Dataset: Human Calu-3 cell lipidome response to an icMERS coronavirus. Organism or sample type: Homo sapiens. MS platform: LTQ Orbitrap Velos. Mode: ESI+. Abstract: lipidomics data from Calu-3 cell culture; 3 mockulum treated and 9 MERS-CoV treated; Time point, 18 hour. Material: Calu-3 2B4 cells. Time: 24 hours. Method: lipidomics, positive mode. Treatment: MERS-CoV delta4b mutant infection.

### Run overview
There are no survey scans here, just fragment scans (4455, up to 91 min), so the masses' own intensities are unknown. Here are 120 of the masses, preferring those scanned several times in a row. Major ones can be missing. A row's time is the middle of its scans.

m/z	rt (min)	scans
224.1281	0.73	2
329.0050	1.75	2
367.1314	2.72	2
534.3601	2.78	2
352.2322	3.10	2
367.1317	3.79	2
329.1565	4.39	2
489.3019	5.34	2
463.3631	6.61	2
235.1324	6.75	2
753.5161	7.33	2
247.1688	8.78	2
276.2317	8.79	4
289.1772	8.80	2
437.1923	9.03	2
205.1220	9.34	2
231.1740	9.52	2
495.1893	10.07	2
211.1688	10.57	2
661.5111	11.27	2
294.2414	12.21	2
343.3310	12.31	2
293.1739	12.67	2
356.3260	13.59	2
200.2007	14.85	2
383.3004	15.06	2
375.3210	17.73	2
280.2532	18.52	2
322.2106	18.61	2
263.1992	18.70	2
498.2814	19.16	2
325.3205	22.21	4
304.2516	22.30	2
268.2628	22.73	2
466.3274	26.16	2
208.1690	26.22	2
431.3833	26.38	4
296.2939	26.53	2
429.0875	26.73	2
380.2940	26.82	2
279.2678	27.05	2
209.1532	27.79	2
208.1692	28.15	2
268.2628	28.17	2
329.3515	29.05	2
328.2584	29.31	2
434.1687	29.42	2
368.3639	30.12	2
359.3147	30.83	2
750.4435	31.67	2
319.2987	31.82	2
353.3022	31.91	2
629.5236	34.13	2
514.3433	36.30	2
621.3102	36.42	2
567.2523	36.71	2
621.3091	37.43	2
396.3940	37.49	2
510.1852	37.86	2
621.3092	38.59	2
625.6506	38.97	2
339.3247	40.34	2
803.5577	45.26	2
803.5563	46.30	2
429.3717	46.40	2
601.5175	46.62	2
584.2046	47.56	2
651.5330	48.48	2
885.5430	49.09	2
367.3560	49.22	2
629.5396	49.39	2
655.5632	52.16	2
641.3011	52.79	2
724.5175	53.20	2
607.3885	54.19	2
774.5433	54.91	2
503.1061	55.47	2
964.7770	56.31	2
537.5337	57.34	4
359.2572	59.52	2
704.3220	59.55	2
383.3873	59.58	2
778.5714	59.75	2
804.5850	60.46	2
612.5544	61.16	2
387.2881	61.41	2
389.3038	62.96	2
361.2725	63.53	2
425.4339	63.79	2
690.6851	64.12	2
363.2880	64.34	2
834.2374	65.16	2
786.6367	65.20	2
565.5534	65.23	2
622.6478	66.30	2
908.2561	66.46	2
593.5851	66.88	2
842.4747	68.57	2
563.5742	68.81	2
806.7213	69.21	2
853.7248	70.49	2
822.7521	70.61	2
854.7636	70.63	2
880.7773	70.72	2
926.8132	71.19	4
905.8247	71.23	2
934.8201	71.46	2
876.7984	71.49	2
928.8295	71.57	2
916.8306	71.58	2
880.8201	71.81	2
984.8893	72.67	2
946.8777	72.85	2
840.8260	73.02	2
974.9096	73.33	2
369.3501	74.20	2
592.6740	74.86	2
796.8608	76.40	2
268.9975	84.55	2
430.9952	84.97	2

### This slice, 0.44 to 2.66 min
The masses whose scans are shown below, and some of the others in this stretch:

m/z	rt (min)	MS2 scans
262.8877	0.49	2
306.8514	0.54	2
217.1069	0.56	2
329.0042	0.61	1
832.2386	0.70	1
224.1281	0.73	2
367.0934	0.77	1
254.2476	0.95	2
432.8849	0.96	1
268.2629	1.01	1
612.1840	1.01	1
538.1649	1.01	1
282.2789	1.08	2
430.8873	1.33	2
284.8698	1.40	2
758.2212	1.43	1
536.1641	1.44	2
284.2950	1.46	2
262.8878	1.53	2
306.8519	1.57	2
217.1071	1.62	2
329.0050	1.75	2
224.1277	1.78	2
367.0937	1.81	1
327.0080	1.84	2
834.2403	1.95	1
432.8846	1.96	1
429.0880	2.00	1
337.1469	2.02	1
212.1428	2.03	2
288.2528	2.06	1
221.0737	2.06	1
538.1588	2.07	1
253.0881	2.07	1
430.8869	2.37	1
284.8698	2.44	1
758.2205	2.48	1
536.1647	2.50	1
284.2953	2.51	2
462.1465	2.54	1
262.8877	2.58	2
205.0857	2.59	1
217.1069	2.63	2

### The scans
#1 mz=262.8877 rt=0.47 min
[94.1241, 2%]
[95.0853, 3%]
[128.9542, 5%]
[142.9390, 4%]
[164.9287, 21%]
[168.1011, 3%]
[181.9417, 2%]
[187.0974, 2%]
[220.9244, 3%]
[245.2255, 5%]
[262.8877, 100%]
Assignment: Reads as inorganic or metal-containing ion. Confidence 0.80.

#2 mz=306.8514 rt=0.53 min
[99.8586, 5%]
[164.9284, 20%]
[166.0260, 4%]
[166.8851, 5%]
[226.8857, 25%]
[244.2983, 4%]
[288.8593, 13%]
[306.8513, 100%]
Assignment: Reads as inorganic or metal-containing ion. This scan alone may not settle the call. Confidence 0.78.

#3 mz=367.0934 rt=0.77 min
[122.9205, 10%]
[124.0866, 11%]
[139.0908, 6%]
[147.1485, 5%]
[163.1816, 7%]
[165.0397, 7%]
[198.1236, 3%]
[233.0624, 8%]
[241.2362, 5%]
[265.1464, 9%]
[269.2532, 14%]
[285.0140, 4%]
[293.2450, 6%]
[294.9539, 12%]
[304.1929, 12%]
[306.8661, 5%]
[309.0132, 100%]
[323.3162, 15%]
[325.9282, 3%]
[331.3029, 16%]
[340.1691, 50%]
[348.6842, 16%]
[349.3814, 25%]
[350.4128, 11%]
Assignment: Fragments with one fitting formula: 147.1485 C7H19N2O+, 124.0866 C6H10N3+.

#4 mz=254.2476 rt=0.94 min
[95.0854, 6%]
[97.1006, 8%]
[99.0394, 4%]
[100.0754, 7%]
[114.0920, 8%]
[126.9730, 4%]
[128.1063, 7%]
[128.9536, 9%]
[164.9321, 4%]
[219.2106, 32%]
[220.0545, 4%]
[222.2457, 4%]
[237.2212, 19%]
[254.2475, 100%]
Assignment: Likely formula C16H31NO ([M+H]+, ion C16H32NO+). Confidence 0.74.
Annotated peaks:
m/z 254.2475 precursor
m/z 237.2212 C16H29O+ (loss of NH3)
m/z 219.2106 C16H27+ (loss of H2O + NH3)
m/z 128.1063 C7H14NO+ (loss of C9H18)
m/z 114.0920 C6H12NO+ (loss of C10H20)
m/z 100.0754 C5H10NO+ (loss of C11H22)
m/z 97.1006 C7H13+ (loss of C9H19NO)
m/z 95.0854 C7H11+ (loss of C9H21NO)

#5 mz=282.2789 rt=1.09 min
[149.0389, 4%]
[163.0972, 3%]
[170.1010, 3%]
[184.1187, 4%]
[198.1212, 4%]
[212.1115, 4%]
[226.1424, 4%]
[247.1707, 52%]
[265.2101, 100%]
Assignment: Ion formula probably C18H36NO+. Some main peaks are unassigned, so the spectrum may be mixed.

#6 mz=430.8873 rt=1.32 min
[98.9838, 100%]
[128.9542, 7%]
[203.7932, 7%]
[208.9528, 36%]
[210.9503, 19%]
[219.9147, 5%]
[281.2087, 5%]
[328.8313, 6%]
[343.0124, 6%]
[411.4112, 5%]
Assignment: Reads as inorganic or metal-containing ion. Confidence 0.80.

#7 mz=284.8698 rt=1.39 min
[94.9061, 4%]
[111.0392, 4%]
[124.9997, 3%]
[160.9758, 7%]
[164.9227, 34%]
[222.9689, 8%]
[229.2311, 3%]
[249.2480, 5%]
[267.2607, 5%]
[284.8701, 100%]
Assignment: Reads as inorganic or metal-containing ion. Confidence 0.80.

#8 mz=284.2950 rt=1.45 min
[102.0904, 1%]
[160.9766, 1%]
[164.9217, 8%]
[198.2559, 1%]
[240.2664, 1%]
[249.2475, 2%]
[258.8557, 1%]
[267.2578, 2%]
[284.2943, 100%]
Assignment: Ion formula probably C18H38NO+.

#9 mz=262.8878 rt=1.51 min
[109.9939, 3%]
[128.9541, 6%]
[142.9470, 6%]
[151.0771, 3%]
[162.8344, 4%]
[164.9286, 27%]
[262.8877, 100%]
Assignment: Reads as inorganic or metal-containing ion. Confidence 0.80.

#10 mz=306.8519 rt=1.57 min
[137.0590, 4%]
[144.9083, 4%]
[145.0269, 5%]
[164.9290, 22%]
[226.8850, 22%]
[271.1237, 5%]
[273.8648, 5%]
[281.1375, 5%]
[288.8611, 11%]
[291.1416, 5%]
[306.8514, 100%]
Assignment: Reads as inorganic or metal-containing ion. This scan alone may not settle the call. Confidence 0.78.

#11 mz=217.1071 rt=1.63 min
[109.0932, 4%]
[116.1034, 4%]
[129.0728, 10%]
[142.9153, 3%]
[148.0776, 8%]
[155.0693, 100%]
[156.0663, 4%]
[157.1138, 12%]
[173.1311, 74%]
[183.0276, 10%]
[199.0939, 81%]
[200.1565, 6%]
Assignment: Ion formula probably C10H17O5+. This scan alone may not settle the call.

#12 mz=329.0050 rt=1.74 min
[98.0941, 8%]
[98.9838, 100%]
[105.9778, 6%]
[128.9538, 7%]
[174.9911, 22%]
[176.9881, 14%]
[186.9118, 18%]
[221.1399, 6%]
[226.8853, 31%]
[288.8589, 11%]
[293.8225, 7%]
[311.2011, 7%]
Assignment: Reads as inorganic or metal-containing ion. Confidence 0.80.

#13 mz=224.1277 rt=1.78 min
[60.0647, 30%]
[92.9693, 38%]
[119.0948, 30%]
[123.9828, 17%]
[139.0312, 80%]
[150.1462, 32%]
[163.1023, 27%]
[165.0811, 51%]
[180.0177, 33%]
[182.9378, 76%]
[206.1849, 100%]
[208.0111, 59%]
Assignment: Ion formula probably C12H18NO3+. This scan alone may not settle the call.

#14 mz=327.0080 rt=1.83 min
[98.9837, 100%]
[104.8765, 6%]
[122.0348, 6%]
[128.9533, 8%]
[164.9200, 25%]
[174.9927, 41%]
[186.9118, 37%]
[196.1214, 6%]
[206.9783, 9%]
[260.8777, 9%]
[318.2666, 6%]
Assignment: Ion formula probably C9H19Cl3O4P+.

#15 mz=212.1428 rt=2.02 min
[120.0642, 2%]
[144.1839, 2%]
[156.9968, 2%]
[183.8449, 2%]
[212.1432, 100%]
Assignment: Ion formula probably C15H18N+.

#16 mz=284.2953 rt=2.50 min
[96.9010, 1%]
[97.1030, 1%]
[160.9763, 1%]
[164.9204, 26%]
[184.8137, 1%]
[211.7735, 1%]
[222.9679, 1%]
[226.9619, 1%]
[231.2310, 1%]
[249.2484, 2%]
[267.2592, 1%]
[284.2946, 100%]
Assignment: Ion formula probably C18H38NO+.

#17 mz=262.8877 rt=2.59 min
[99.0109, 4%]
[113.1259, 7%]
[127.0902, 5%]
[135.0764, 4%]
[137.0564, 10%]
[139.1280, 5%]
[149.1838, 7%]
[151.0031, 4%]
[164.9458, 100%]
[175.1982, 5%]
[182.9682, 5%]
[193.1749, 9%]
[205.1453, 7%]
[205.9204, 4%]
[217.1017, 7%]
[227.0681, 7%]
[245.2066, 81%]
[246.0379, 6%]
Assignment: Reads as inorganic or metal-containing ion. This scan alone may not settle the call. Confidence 0.78.

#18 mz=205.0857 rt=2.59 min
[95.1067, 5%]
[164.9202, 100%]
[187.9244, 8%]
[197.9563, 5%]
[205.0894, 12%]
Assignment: Reads as inorganic or metal-containing ion. This scan alone may not settle the call. Confidence 0.78.

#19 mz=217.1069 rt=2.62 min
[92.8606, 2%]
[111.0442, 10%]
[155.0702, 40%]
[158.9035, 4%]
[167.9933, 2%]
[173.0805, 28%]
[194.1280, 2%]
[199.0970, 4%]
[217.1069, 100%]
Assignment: Tentative formulas, best first: C10H17O5+ 0.89. Top candidate: [M+H]+ of C10H16O5. Assuming C10H17O5+: assigned product ions: 199.0970 C10H15O4+, 173.0805 C8H13O4+, 155.0702 C8H11O3+, 111.0442 C6H7O2+.

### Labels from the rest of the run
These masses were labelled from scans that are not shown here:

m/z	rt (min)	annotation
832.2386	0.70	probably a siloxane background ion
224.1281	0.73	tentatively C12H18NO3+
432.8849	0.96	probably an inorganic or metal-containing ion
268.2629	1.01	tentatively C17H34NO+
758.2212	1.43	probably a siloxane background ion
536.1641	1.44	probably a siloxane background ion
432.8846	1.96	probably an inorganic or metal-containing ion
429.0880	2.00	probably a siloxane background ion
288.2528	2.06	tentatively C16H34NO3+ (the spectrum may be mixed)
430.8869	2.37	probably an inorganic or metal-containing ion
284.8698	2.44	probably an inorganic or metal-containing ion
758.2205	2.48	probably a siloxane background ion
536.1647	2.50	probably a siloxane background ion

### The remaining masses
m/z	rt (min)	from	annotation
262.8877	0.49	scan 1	probably an inorganic or metal-containing ion
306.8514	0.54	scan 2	probably an inorganic or metal-containing ion
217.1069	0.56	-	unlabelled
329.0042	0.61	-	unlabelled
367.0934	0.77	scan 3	unlabelled
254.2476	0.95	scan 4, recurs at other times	probably C16H31NO [M+H]+ (perhaps background, or a peak's tail)
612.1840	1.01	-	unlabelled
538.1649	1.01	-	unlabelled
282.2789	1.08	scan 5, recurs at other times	tentatively C18H36NO+ (the spectrum may be mixed) (perhaps background, or a peak's tail)
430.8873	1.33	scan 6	probably an inorganic or metal-containing ion
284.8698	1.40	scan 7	probably an inorganic or metal-containing ion
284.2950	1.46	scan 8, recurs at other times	tentatively C18H38NO+ (perhaps background, or a peak's tail)
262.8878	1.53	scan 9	probably an inorganic or metal-containing ion
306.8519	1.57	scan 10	probably an inorganic or metal-containing ion
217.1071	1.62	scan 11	tentatively C10H17O5+
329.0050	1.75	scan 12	probably an inorganic or metal-containing ion
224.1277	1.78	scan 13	tentatively C12H18NO3+
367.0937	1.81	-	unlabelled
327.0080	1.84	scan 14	tentatively C9H19Cl3O4P+
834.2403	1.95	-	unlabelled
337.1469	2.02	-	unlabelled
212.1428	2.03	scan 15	tentatively C15H18N+
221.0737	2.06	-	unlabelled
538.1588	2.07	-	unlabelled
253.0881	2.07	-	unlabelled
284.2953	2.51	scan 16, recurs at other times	tentatively C18H38NO+ (perhaps background, or a peak's tail)
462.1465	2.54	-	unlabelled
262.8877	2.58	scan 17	probably an inorganic or metal-containing ion
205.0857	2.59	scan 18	probably an inorganic or metal-containing ion
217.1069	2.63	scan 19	unlabelled